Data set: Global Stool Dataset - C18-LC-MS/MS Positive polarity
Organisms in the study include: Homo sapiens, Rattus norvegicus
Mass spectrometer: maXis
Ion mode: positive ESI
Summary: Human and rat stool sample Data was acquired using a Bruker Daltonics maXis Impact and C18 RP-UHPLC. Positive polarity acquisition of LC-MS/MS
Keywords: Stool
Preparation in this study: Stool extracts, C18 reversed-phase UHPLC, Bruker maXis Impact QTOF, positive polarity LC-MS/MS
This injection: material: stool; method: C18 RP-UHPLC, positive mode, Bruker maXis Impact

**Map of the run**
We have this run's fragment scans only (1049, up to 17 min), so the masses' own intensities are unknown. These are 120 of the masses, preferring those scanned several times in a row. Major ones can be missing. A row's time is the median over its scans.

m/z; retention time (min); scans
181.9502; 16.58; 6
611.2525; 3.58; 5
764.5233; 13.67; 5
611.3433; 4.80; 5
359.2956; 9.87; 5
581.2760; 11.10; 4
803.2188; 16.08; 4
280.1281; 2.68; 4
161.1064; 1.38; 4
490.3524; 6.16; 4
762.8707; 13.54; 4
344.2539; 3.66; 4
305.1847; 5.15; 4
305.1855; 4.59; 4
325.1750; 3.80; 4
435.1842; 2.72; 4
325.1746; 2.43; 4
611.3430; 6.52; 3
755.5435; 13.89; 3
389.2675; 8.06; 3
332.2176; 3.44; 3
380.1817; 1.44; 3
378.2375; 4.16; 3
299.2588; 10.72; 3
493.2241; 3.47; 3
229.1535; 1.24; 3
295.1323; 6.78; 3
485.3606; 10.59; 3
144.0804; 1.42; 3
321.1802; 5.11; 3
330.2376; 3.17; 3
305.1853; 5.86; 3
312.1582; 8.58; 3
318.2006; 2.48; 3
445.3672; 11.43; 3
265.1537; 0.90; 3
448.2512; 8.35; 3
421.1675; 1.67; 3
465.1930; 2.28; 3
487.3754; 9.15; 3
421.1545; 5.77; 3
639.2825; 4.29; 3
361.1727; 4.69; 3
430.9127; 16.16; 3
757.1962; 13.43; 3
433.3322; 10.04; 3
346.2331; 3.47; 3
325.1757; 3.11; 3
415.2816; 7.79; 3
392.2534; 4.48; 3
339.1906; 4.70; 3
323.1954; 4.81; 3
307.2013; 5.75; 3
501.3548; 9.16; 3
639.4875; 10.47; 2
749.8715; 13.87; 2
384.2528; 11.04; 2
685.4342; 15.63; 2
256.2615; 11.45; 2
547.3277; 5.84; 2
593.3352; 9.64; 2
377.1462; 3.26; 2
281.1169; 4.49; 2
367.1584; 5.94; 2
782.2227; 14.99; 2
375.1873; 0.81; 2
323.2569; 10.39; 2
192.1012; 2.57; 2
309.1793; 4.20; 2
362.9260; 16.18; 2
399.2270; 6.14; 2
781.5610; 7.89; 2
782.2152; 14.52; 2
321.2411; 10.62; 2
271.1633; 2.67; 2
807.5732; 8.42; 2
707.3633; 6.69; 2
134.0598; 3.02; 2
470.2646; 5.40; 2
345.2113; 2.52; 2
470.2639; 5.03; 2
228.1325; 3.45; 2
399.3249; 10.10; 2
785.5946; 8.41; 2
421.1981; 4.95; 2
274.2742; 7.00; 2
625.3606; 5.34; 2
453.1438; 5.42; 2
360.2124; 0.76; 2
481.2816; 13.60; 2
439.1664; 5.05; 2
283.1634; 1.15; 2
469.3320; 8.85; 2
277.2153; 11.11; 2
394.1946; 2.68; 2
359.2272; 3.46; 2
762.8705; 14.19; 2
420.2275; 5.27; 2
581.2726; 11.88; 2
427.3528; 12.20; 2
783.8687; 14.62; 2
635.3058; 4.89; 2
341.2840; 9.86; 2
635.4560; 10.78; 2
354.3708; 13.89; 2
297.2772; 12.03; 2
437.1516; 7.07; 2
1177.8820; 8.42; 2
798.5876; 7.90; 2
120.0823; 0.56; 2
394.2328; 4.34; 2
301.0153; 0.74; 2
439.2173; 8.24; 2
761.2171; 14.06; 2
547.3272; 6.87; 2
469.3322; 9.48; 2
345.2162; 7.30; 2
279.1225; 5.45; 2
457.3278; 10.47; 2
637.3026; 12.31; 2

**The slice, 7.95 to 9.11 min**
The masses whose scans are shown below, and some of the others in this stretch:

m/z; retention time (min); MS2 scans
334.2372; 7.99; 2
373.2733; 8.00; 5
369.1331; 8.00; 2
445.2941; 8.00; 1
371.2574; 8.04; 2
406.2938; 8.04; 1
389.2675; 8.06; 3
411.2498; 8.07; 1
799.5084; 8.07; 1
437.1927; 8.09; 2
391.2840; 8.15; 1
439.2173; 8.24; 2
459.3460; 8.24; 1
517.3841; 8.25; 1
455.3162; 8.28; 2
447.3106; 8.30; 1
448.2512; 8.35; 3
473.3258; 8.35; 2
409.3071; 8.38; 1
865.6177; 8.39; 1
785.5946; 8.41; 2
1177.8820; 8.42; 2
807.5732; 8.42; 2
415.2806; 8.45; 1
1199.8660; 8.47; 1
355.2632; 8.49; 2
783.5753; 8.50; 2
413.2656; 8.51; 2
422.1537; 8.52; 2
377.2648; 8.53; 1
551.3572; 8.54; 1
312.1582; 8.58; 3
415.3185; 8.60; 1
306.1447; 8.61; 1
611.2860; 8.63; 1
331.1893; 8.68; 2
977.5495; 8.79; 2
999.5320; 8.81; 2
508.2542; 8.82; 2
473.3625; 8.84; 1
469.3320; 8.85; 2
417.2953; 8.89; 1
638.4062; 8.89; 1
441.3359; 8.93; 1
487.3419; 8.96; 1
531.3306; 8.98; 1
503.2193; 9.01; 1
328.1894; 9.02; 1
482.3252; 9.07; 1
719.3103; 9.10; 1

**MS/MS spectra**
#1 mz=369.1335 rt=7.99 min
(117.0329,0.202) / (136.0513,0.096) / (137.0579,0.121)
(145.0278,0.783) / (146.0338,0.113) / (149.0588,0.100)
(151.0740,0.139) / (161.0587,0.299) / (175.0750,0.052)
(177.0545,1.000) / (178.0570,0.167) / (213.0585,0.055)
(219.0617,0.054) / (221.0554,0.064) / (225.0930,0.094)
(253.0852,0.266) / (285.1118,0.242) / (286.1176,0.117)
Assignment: Level 3: C21H20O6 | [M+H]+ | curcumin or isomer | COc1cc(C=CC(=O)CC(=O)C=Cc2ccc(O)c(OC)c2)ccc1O The spectrum does not separate it from COc1cc(C=CC(=O)C=C(O)C=Cc2ccc(O)c(OC)c2)ccc1O.
Peak formulas, by exact mass:
  285.1118 = C17H17O4+
  253.0852 = C16H13O3+
  177.0545 = C10H9O3+
  175.0750 = C11H11O2+
  161.0587 = C10H9O2+
  151.0740 = C9H11O2+
  149.0588 = C9H9O2+
  145.0278 = C9H5O2+
  117.0329 = C8H5O+

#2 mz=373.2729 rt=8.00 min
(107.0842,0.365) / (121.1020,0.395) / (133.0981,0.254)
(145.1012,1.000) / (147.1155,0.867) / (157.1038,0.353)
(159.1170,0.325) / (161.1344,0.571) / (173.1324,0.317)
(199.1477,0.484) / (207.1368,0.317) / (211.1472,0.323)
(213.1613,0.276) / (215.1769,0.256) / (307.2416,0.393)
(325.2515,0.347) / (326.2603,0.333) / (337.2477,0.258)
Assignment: The ion is C24H37O3+. Estimated probability 1.00.
Peak formulas, by exact mass:
  326.2603 = C23H34O+•
  325.2515 = C23H33O+
  307.2416 = C23H31+
  211.1472 = C16H19+
  207.1368 = C13H19O2+
  199.1477 = C15H19+
  173.1324 = C13H17+
  159.1170 = C12H15+
  147.1155 = C11H15+
  145.1012 = C11H13+
  121.1020 = C9H13+
  107.0842 = C8H11+
Candidates for C24H38O4 [M+H-H2O]+, with the chance of each:
  12-Ketolithocholic acid, CC(CCC(=O)O)C1CCC2C3CCC4CC(O)CCC4(C)C3CC(=O)C12C, p=18%
  3a,7k-chenodeoxy-cholic-acid, CC(CCC(=O)O)C1CCC2C3C(=O)CC4CC(O)CCC4(C)C3CCC12C, p=7%
  CC(CCC(=O)O)C1CCC2C3CC(=O)C4CC(O)CCC4(C)C3CCC12C, p=4%
  other, p=71%

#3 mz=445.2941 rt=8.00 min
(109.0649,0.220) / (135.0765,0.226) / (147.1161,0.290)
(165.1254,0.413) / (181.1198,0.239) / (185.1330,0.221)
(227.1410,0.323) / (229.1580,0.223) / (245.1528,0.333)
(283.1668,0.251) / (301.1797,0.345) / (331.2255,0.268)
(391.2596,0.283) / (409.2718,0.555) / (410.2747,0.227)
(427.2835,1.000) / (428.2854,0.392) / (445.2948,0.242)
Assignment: The ion is C27H41O5+. Estimated probability 0.99.
Peak formulas, by exact mass:
  445.2948 = C27H41O5+ precursor
  427.2835 = C27H39O4+
  409.2718 = C27H37O3+
  331.2255 = C21H31O3+
  301.1797 = C19H25O3+
  283.1668 = C19H23O2+
  245.1528 = C16H21O2+
  229.1580 = C16H21O+
  227.1410 = C16H19O+
  185.1330 = C14H17+
  147.1161 = C11H15+
  109.0649 = C7H9O+
Candidates for C27H40O5 [M+H]+, with the chance of each:
  CC1CCC2(OC1)OC1CC3C4=C(CC(=O)C3(C)C1C2C)C1(C)CC(O)C(O)CC1CC4, p=10%
  other, p=90%

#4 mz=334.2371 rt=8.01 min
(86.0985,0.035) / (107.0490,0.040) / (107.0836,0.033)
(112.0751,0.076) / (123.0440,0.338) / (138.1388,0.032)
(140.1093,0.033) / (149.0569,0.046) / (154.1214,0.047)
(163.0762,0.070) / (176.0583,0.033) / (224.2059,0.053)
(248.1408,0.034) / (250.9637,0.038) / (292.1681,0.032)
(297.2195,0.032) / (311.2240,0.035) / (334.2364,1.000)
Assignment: Tentative composition C20H32NO3+. Estimated probability 0.88.
Peak formulas, by exact mass:
  334.2364 = C20H32NO3+ precursor
  248.1408 = C15H20O3+•
  163.0762 = C10H11O2+
  154.1214 = C9H16NO+
  123.0440 = C7H7O2+
  112.0751 = C6H10NO+
  107.0490 = C7H7O+

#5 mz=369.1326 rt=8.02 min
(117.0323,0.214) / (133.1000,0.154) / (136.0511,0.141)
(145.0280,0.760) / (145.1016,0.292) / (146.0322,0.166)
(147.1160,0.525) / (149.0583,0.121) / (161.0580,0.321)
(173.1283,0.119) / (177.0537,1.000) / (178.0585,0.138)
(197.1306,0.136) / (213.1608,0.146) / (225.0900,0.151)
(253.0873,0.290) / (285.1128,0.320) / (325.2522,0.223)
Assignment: [M+H]+ of C21H20O6: curcumin, COc1cc(C=CC(=O)CC(=O)C=Cc2ccc(O)c(OC)c2)ccc1O, or an isomer much like it. Estimated probability 0.98.
Peak formulas, by exact mass:
  285.1128 = C17H17O4+
  253.0873 = C16H13O3+
  225.0900 = C15H13O2+
  177.0537 = C10H9O3+
  149.0583 = C9H9O2+
  147.1160 = C11H15+
  145.1016 = C11H13+
  145.0280 = C9H5O2+
  136.0511 = C8H8O2+•
  133.1000 = C10H13+
  117.0323 = C8H5O+
Candidates for C21H20O6 [M+H]+, with the chance of each:
  curcumin, COc1cc(C=CC(=O)CC(=O)C=Cc2ccc(O)c(OC)c2)ccc1O, p=48%
  COc1ccc(C=CC(=O)CC(=O)C=Cc2cccc(O)c2OC)cc1O, p=27%
  COc1ccc(C=CC(=O)CC(=O)C=Cc2ccc(O)c(OC)c2)cc1O, p=9%
  other, p=16%

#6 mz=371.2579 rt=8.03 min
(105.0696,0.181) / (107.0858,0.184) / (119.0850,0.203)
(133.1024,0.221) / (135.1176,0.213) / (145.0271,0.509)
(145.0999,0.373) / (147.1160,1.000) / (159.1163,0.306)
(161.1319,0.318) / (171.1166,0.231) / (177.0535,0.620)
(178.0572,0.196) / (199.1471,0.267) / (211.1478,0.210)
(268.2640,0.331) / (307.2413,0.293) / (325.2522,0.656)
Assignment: The ion is C24H35O3+. Estimated probability 0.98.
Peak formulas, by exact mass:
  325.2522 = C23H33O+
  307.2413 = C23H31+
  211.1478 = C16H19+
  199.1471 = C15H19+
  177.0535 = C10H9O3+
  171.1166 = C13H15+
  161.1319 = C12H17+
  159.1163 = C12H15+
  147.1160 = C11H15+
  145.0999 = C11H13+
  145.0271 = C9H5O2+
  135.1176 = C10H15+
  119.0850 = C9H11+
  107.0858 = C8H11+
  105.0696 = C8H9+

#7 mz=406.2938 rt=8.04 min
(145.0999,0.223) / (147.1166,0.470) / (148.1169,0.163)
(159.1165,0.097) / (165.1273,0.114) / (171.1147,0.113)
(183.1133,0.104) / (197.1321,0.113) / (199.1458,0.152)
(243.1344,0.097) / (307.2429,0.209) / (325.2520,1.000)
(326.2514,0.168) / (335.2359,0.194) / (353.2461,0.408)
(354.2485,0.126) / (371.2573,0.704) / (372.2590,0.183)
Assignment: C24H40NO4+; most likely C24H36O4 as [M+NH4]+. No structure assigned. Estimated probability 0.95. Class: Steroids and steroid derivatives.
Peak formulas, by exact mass:
  371.2573 = C24H35O3+
  353.2461 = C24H33O2+
  335.2359 = C24H31O+
  325.2520 = C23H33O+
  307.2429 = C23H31+
  197.1321 = C15H17+
  165.1273 = C11H17O+
  159.1165 = C12H15+
  147.1166 = C11H15+
  145.0999 = C11H13+
Candidates for C24H36O4 [M+NH4]+, with the chance of each:
  3,12-Diketocholanic acid, CC(CCC(=O)O)C1CCC2C3CCC4CC(=O)CCC4(C)C3CC(=O)C12C, p=45%
  3,7-Diketocholanic acid, CC(CCC(=O)O)C1CCC2C3C(=O)CC4CC(=O)CCC4(C)C3CCC12C, p=7%
  other, p=48%

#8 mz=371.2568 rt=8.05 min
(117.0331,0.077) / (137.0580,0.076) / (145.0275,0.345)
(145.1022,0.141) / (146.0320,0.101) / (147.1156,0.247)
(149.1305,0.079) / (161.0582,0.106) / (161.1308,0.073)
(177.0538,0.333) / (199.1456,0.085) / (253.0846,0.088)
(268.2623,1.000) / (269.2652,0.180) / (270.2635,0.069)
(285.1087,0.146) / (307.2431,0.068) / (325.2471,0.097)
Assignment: Elutes with scan 7, and the two masses fit one molecule, C24H36O4, as [M+NH4]+ there and [M+H-H2O]+ here. That would make the ion C24H35O3+.

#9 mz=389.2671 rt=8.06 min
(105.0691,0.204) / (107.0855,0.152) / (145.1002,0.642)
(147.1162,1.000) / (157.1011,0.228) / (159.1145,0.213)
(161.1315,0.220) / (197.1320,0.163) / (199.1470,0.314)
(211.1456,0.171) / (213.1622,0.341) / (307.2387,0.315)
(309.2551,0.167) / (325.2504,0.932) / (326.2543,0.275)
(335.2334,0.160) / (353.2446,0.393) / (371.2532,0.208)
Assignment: Comes out with scan 7, and the two masses fit one molecule, C24H36O4, as [M+NH4]+ there and [M+H]+ here. So this ion is probably C24H37O4+.
Peak formulas, by exact mass:
  353.2446 = C24H33O2+
  325.2504 = C23H33O+
  309.2551 = C23H33+
  213.1622 = C16H21+
  199.1470 = C15H19+
  197.1320 = C15H17+
  161.1315 = C12H17+
  157.1011 = C12H13+
  147.1162 = C11H15+
  145.1002 = C11H13+
  107.0855 = C8H11+
  105.0691 = C8H9+

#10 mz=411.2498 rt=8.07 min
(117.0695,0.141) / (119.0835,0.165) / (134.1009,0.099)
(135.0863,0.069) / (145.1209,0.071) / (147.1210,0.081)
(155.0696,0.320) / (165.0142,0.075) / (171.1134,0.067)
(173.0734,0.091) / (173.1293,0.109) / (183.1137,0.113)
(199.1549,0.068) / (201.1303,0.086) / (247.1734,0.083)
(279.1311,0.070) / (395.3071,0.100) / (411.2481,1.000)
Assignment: Appears at about the same time as scan 7, and the two masses fit one molecule, C24H36O4, as [M+NH4]+ there and [M+Na]+ here. The ion is then C24H36NaO4+.

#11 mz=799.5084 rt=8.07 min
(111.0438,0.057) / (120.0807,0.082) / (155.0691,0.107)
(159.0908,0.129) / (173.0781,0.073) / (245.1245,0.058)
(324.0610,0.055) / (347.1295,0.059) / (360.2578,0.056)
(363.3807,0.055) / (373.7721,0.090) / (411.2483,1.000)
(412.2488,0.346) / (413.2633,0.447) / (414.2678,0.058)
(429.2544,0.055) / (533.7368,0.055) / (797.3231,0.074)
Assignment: Elutes with scan 7, and the two masses fit one molecule, C24H36O4, as [M+NH4]+ there and [2M+Na]+ here. That would make the ion C48H72NaO8+.
Peak formulas, by exact mass:
  413.2633 = C24H38NaO4+
  411.2483 = C24H36NaO4+
  347.1295 = C22H19O4+
  173.0781 = C6H14NaO4+
  155.0691 = C8H11O3+
  111.0438 = C6H7O2+

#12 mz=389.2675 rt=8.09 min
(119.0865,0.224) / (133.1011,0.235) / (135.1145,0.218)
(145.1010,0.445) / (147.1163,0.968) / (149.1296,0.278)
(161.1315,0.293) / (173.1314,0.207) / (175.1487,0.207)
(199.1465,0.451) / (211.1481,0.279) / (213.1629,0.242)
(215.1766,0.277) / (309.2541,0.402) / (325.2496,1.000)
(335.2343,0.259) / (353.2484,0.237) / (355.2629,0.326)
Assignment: Appears at about the same time as scan 7, and the two masses fit one molecule, C24H36O4, as [M+NH4]+ there and [M+H]+ here. That would make the ion C24H37O4+.
Peak formulas, by exact mass:
  353.2484 = C24H33O2+
  335.2343 = C24H31O+
  325.2496 = C23H33O+
  213.1629 = C16H21+
  211.1481 = C16H19+
  199.1465 = C15H19+
  175.1487 = C13H19+
  173.1314 = C13H17+
  161.1315 = C12H17+
  147.1163 = C11H15+
  145.1010 = C11H13+
  133.1011 = C10H13+
  119.0865 = C9H11+

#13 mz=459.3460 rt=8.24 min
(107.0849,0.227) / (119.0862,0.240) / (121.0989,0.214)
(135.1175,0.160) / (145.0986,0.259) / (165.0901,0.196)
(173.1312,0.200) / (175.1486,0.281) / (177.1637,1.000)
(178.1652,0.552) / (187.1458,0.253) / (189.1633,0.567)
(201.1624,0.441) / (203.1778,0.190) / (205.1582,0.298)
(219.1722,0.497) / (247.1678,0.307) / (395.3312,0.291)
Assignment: C29H47O4+; most likely C29H46O4 as [M+H]+. No structure assigned. Estimated probability 0.95. Class: Prenol lipids.
Peak formulas, by exact mass:
  395.3312 = C28H43O+
  247.1678 = C16H23O2+
  205.1582 = C14H21O+
  203.1778 = C15H23+
  201.1624 = C15H21+
  189.1633 = C14H21+
  177.1637 = C13H21+
  175.1486 = C13H19+
  173.1312 = C13H17+
  165.0901 = C10H13O2+
  135.1175 = C10H15+
  119.0862 = C9H11+
  107.0849 = C8H11+

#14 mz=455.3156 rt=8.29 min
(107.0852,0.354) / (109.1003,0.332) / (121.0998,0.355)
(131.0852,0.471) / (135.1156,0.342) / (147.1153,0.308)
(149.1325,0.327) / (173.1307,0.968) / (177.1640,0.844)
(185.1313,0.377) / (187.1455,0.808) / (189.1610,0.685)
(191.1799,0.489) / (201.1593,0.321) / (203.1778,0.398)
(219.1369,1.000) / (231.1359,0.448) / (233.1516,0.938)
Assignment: The ion is C29H43O4+. Estimated probability 1.00.
Peak formulas, by exact mass:
  233.1516 = C15H21O2+
  231.1359 = C15H19O2+
  219.1369 = C14H19O2+
  203.1778 = C15H23+
  191.1799 = C14H23+
  185.1313 = C14H17+
  177.1640 = C13H21+
  149.1325 = C11H17+
  135.1156 = C10H15+
  131.0852 = C10H11+
  109.1003 = C8H13+
  107.0852 = C8H11+

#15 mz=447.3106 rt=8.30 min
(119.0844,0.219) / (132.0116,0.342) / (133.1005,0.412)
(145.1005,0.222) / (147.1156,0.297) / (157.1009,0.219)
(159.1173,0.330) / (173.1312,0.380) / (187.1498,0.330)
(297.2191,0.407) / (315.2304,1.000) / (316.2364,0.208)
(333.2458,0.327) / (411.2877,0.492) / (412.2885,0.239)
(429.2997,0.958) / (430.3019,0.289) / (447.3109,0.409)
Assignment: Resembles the [M+H]+ spectrum of Hecogenin (CC1CCC2(OC1)OC1CC3C4CCC5CC(O)CCC5(C)C4CC(=O)C3(C)C1C2C, m/z 431.3156); the precursor differs by +O. 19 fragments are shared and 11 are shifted. Formula C27H42O5, [M+H]+. The scaffold is a hypothesis.
Peak formulas, by exact mass:
  447.3109 = C27H43O5+ precursor
  429.2997 = C27H41O4+
  411.2877 = C27H39O3+
  315.2304 = C21H31O2+
  297.2191 = C21H29O+
  173.1312 = C13H17+
  159.1173 = C12H15+
  157.1009 = C12H13+
  147.1156 = C11H15+
  145.1005 = C11H13+
  133.1005 = C10H13+
  119.0844 = C9H11+

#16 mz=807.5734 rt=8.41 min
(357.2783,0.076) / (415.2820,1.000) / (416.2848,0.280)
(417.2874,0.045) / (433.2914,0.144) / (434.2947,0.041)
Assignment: The ion is C48H80NaO8+. Estimated probability 1.00. Class: Steroids and steroid derivatives.

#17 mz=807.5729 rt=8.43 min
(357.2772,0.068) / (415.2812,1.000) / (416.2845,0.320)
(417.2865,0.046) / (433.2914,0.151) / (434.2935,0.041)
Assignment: The ion is C48H80NaO8+. Estimated probability 0.97. Class: Steroids and steroid derivatives.

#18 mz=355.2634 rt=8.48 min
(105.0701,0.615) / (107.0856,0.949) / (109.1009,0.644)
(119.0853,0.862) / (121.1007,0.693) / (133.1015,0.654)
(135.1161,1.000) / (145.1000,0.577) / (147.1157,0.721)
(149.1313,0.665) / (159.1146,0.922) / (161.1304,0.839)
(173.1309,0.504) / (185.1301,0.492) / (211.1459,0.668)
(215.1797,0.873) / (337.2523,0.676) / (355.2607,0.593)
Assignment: The ion is C24H35O2+. Estimated probability 1.00. Class: Steroids and steroid derivatives. Possibly formed in the source.
Peak formulas, by exact mass:
  355.2607 = C24H35O2+ precursor
  337.2523 = C24H33O+
  215.1797 = C16H23+
  149.1313 = C11H17+
  147.1157 = C11H15+
  145.1000 = C11H13+
  135.1161 = C10H15+
  133.1015 = C10H13+
  121.1007 = C9H13+
  119.0853 = C9H11+
  109.1009 = C8H13+
  107.0856 = C8H11+
  105.0701 = C8H9+

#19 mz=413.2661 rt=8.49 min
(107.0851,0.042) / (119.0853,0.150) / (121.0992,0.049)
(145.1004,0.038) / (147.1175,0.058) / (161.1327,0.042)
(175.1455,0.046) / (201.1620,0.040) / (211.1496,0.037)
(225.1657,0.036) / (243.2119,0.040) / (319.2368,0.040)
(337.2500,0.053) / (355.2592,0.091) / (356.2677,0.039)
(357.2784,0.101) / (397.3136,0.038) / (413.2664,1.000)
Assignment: Likely 3a,7k-chenodeoxy-cholic-acid, CC(CCC(=O)O)C1CCC2C3C(=O)CC4CC(O)CCC4(C)C3CCC12C or a close isomer (C24H38O4, [M+Na]+). Estimated probability 0.82.
Peak formulas, by exact mass:
  413.2664 = C24H38NaO4+ precursor
  356.2677 = C22H37NaO2+•
  355.2592 = C22H36NaO2+
  243.2119 = C18H27+
  161.1327 = C12H17+
  147.1175 = C11H15+
  145.1004 = C11H13+
  119.0853 = C9H11+
  107.0851 = C8H11+
Candidates for C24H38O4 [M+Na]+, with the chance of each:
  3a,7k-chenodeoxy-cholic-acid, CC(CCC(=O)O)C1CCC2C3C(=O)CC4CC(O)CCC4(C)C3CCC12C, p=41%
  12alpha-hydroxy-3-oxo-5beta-cholan-24-oate, CC(CCC(=O)O)C1CCC2C3CCC4CC(=O)CCC4(C)C3CC(O)C12C, p=29%
  3beta-Hydroxy-11-oxo-5beta-cholan-24-oic Acid, CC(CCC(=O)O)C1CCC2C3CCC4CC(O)CCC4(C)C3C(=O)CC12C, p=7%
  CC(CCC(=O)O)C1CCC2C3CC(=O)C4CC(O)CCC4(C)C3CCC12C, p=4%
  7beta-Hydroxy-12-oxo-5beta-cholan-24-oic Acid, CC(CCC(=O)O)C1CCC2C3C(O)CC4CCCCC4(C)C3CC(=O)C12C, p=4%
  other, p=15%

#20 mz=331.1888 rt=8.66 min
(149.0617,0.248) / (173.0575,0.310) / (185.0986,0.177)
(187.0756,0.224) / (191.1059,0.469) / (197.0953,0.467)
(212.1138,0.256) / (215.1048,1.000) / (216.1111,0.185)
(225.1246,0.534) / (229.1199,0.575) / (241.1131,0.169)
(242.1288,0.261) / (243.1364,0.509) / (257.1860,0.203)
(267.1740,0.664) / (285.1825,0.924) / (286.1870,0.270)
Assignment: Tentatively Carnosol, CC(C)c1cc2c(c(O)c1O)C13CCCC(C)(C)C1CC2OC3=O (C20H26O4, [M+H]+). Much of the strong signal is not assigned to this ion.

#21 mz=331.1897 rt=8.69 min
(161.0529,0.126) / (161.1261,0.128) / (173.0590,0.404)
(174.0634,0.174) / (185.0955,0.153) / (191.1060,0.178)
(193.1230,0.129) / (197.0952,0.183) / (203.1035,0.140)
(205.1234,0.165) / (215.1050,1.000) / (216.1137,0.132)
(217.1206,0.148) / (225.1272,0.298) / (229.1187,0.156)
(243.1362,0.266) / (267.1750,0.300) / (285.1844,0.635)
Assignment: C20H26O4, [M+H]+: carnosol or an isomer (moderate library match). CC(C)c1cc2c(c(O)c1O)C13CCCC(C)(C)C1CC2OC3=O.
Peak formulas, by exact mass:
  285.1844 = C19H25O2+
  267.1750 = C19H23O+
  243.1362 = C16H19O2+
  225.1272 = C16H17O+
  217.1206 = C14H17O2+
  216.1137 = C14H16O2+•
  215.1050 = C14H15O2+
  205.1234 = C13H17O2+
  197.0952 = C14H13O+
  191.1060 = C12H15O2+
  185.0955 = C13H13O+
  173.0590 = C11H9O2+

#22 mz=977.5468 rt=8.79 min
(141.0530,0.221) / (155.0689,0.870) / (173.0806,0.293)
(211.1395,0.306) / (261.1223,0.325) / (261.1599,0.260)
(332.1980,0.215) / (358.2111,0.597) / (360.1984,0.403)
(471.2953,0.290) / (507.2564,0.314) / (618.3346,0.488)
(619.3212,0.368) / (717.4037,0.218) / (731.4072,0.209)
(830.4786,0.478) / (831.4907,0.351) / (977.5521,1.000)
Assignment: Tentatively Cyclolinopeptide E, CCC(C)C1NC(=O)C(Cc2ccccc2)NC(=O)C(C(C)CC)NC(=O)C2CCCN2C(=O)C(Cc2ccccc2)NC(=O)C(C(C)C)NC(=O)C(C(C)CC)NC(=O)C(CC[S+](C)[O-])NC1=O or a related isomer (C51H76N8O9S, [M+H]+). Estimated probability 0.52. Class: Carboxylic acids and derivatives. This scan alone may not settle the call.
Peak formulas, by exact mass:
  977.5521 = C51H77N8O9S+ precursor
  211.1395 = C6H19N4O4+
  141.0530 = C5H7N3O2+•

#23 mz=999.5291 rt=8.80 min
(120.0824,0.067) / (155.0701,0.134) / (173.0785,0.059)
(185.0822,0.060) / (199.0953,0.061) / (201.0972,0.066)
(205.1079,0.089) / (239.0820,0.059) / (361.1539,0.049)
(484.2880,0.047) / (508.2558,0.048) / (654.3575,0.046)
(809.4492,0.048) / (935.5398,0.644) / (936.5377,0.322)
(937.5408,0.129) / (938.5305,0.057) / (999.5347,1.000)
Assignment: Appears at about the same time as scan 22, and the two masses fit one molecule, C51H76N8O9S, as [M+H]+ there and [M+Na]+ here. The ion is then C51H76N8NaO9S+.
Peak formulas, by exact mass:
  999.5347 = C51H76N8NaO9S+ precursor
  938.5305 = C50H73N7NaO9+
  201.0972 = C7H13N4O3+
Candidates for C51H76N8O9S [M+Na]+, with the chance of each:
  CCC(C)C1N=C(O)C(Cc2ccccc2)N=C(O)C(CC(C)C)N=C(O)C2CCCN2C(=O)C(Cc2ccccc2)N=C(O)C(C(C)C)N=C(O)C(CC(C)C)N=C(O)C(CC[S+](C)[O-])N=C1O, p=32%
  Cyclolinopeptide E, CCC(C)C1NC(=O)C(Cc2ccccc2)NC(=O)C(C(C)CC)NC(=O)C2CCCN2C(=O)C(Cc2ccccc2)NC(=O)C(C(C)C)NC(=O)C(C(C)CC)NC(=O)C(CC[S+](C)[O-])NC1=O, p=4%
  other, p=64%

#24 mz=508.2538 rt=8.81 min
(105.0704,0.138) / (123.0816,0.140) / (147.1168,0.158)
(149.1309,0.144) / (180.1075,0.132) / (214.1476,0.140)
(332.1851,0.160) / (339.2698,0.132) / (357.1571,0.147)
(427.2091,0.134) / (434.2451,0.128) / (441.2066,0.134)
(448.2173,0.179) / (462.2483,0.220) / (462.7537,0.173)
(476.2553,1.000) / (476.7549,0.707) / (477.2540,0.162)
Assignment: Precursor loses CH2O2 to 462.2483. Fragments with one fitting formula: 147.1168 C11H15+, 105.0704 C8H9+.

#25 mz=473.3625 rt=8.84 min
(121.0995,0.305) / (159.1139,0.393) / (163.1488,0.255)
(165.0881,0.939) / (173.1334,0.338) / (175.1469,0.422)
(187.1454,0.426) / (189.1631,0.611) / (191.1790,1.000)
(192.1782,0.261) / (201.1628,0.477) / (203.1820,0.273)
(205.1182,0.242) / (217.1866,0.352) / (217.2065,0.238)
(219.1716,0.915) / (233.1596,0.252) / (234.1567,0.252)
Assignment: The ion is C30H49O4+. Much of the strong signal is not assigned to this ion.

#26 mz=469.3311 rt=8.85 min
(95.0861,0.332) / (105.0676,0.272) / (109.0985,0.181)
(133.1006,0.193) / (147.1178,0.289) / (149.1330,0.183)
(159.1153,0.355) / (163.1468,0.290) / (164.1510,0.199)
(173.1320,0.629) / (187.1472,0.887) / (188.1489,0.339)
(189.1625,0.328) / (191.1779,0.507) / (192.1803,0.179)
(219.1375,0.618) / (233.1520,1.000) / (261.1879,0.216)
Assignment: The ion is C30H45O4+. Estimated probability 0.98.
Peak formulas, by exact mass:
  233.1520 = C15H21O2+
  219.1375 = C14H19O2+
  191.1779 = C14H23+
  189.1625 = C14H21+
  187.1472 = C14H19+
  173.1320 = C13H17+
  163.1468 = C12H19+
  149.1330 = C11H17+
  147.1178 = C11H15+
  133.1006 = C10H13+
  95.0861 = C7H11+

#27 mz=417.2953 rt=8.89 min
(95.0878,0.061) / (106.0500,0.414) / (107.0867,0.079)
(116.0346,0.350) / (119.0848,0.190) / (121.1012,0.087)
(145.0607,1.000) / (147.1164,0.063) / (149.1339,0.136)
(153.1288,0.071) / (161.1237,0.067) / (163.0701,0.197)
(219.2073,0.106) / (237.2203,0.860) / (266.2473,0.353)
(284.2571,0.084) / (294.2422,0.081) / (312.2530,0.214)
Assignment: C21H41N2O6+; most likely C21H40N2O6 as [M+H]+. No structure assigned. Estimated probability 0.94. Class: Carboxylic acids and derivatives.
Peak formulas, by exact mass:
  312.2530 = C18H34NO3+
  294.2422 = C18H32NO2+
  284.2571 = C17H34NO2+
  266.2473 = C17H32NO+
  237.2203 = C16H29O+
  219.2073 = C11H27N2O2+
  163.0701 = C5H11N2O4+
  147.1164 = C11H15+
  145.0607 = C5H9N2O3+
  121.1012 = C9H13+
  119.0848 = C9H11+
  116.0346 = C4H6NO3+
  106.0500 = C3H8NO3+
Candidates for C21H40N2O6 [M+H]+, with the chance of each:
  CCCCCCCCCCCCCC(O)CC(=O)NCC(=O)NC(CO)C(=O)O (in silico), p=18%
  CC(C)CCCCCCCCCCC(O)CC(=O)NCC(=O)NC(CO)C(=O)O (in silico), p=4%
  other, p=78%

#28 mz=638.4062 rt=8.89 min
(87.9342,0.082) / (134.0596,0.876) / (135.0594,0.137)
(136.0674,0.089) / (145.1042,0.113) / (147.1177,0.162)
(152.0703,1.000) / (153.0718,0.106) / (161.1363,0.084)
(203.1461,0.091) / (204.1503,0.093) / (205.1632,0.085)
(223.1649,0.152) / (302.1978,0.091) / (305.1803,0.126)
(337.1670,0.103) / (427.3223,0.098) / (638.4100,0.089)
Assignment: Tentative composition C38H56NO7+. This scan alone may not settle the call. Estimated probability 0.65.
Peak formulas, by exact mass:
  638.4100 = C38H56NO7+ precursor
  337.1670 = C21H23NO3+•
  302.1978 = C15H28NO5+
  152.0703 = C8H10NO2+
  147.1177 = C11H15+
  134.0596 = C8H8NO+

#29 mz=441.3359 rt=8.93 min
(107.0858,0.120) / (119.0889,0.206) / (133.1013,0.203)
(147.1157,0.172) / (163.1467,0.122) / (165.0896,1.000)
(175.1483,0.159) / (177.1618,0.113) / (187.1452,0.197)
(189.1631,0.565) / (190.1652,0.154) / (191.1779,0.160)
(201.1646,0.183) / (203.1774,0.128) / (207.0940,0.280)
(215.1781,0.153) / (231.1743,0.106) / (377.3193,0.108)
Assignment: Tentative composition C29H45O3+. Estimated probability 0.88.
Peak formulas, by exact mass:
  377.3193 = C28H41+
  231.1743 = C16H23O+
  215.1781 = C16H23+
  201.1646 = C15H21+
  191.1779 = C14H23+
  189.1631 = C14H21+
  175.1483 = C13H19+
  165.0896 = C10H13O2+
  163.1467 = C12H19+
  147.1157 = C11H15+
  133.1013 = C10H13+
  107.0858 = C8H11+

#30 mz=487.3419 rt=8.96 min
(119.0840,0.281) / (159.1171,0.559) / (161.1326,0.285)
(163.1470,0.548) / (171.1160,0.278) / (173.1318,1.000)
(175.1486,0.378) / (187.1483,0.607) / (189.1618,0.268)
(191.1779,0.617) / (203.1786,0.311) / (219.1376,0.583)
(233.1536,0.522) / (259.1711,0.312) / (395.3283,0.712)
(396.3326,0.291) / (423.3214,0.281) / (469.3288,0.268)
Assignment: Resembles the [M+H]+ spectrum of Platanic acid (CC(=O)C1CCC2(C(=O)O)CCC3(C)C(CCC4C5(C)CCC(O)C(C)(C)C5CCC43C)C12, m/z 459.3469); the precursor differs by +CO. (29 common, 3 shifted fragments) Ion C30H47O5+, neutral C30H46O5. The formula is firmer than the structure.
Peak formulas, by exact mass:
  469.3288 = C30H45O4+
  395.3283 = C28H43O+
  233.1536 = C15H21O2+
  219.1376 = C14H19O2+
  203.1786 = C15H23+
  191.1779 = C14H23+
  187.1483 = C14H19+
  175.1486 = C13H19+
  173.1318 = C13H17+
  171.1160 = C13H15+
  163.1470 = C12H19+
  161.1326 = C12H17+
  159.1171 = C12H15+

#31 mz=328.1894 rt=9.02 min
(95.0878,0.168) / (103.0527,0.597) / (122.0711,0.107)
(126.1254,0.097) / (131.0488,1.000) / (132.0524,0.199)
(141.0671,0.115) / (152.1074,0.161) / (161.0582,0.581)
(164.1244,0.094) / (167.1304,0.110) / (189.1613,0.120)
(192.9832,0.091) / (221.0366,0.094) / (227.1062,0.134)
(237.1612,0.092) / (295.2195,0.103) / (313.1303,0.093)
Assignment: The ion is C20H26NO3+. This scan alone may not settle the call.

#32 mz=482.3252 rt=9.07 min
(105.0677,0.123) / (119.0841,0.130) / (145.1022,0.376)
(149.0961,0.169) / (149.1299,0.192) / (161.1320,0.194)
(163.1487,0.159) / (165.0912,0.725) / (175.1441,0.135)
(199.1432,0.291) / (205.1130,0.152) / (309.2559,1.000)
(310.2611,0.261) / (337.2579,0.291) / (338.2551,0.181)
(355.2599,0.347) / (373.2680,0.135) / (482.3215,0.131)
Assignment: Tentative composition C30H44NO4+. Estimated probability 0.72. Class: Steroids and steroid derivatives. This scan alone may not settle the call.
Peak formulas, by exact mass:
  482.3215 = C30H44NO4+ precursor
  309.2559 = C23H33+
  165.0912 = C10H13O2+
  163.1487 = C12H19+
  161.1320 = C12H17+
  149.0961 = C10H13O+
  145.1022 = C11H13+
  119.0841 = C9H11+

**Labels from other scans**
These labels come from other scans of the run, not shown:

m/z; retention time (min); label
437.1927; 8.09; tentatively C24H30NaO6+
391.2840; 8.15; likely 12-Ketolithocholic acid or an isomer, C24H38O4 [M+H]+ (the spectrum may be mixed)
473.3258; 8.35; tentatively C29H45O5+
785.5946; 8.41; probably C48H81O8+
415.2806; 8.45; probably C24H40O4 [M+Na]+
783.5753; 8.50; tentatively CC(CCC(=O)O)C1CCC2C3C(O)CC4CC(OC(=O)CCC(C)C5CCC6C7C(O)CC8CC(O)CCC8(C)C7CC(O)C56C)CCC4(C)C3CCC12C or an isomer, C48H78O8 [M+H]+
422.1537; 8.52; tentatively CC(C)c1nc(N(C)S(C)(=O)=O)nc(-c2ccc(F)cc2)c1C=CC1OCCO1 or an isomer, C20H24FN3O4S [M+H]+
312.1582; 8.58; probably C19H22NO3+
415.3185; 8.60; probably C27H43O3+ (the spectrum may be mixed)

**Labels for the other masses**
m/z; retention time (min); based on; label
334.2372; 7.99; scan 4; tentatively C20H32NO3+
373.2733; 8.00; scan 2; C24H37O3+
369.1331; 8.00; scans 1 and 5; curcumin or an isomer, C21H20O6 [M+H]+
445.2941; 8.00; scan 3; C27H41O5+
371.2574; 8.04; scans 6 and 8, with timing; probably [M+H-H2O]+ of the molecule that gives 406.2938 (C24H36O4)
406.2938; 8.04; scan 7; probably C24H36O4 [M+NH4]+
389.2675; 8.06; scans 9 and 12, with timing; probably [M+H]+ of the molecule that gives 406.2938 (C24H36O4)
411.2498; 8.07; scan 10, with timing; probably [M+Na]+ of the molecule that gives 406.2938 (C24H36O4)
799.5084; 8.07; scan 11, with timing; probably [2M+Na]+ of the molecule that gives 406.2938 (C24H36O4)
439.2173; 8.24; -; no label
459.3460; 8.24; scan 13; probably C29H46O4 [M+H]+
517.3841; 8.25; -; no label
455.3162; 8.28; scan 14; C29H43O4+
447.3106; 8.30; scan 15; probably C27H42O5 [M+H]+
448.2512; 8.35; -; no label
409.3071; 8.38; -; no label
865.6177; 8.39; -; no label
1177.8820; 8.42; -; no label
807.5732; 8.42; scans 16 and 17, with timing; probably [2M+Na]+ of the molecule that gives 415.2806 (C24H40O4)
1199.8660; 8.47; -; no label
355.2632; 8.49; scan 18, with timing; probably [M+H-2H2O]+ of the molecule that gives 413.2656 (likely 3a,7k-chenodeoxy-cholic-acid or an isomer)
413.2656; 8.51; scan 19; likely 3a,7k-chenodeoxy-cholic-acid or an isomer, C24H38O4 [M+Na]+
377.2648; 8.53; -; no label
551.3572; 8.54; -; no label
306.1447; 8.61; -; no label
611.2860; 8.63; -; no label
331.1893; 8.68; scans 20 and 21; tentatively Carnosol, C20H26O4 [M+H]+ (the spectrum may be mixed)
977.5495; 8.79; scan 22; tentatively Cyclolinopeptide E or an isomer, C51H76N8O9S [M+H]+
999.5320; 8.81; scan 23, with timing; probably [M+Na]+ of the molecule that gives 977.5495 (tentatively Cyclolinopeptide E or an isomer)
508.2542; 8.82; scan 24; no label
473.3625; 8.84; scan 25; probably C30H49O4+ (the spectrum may be mixed)
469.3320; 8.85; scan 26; C30H45O4+
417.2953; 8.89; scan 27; probably C21H40N2O6 [M+H]+
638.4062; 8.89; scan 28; tentatively C38H56NO7+
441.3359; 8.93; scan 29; tentatively C29H45O3+
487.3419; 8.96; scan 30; probably C30H46O5 [M+H]+
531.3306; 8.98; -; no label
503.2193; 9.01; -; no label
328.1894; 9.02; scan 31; probably C20H26NO3+
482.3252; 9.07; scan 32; tentatively C30H44NO4+
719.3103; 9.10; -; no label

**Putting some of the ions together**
- At 8.04 min, 5 masses probably come from one molecule, C24H36O4: 406.2938 [M+NH4]+, 389.2675 [M+H]+, 411.2498 [M+Na]+, 371.2574 [M+H-H2O]+ and 799.5084 [2M+Na]+.
- At 8.45 min, 2 masses probably come from one molecule, C24H40O4: 415.2806 [M+Na]+ and 807.5732 [2M+Na]+.
- At 8.51 min, 2 masses probably come from one molecule, likely 3a,7k-chenodeoxy-cholic-acid or an isomer (C24H38O4): 413.2656 [M+Na]+ and 355.2632 [M+H-2H2O]+.
- At 8.79 min, 2 masses probably come from one molecule, tentatively Cyclolinopeptide E or an isomer (C51H76N8O9S): 977.5495 [M+H]+ and 999.5320 [M+Na]+.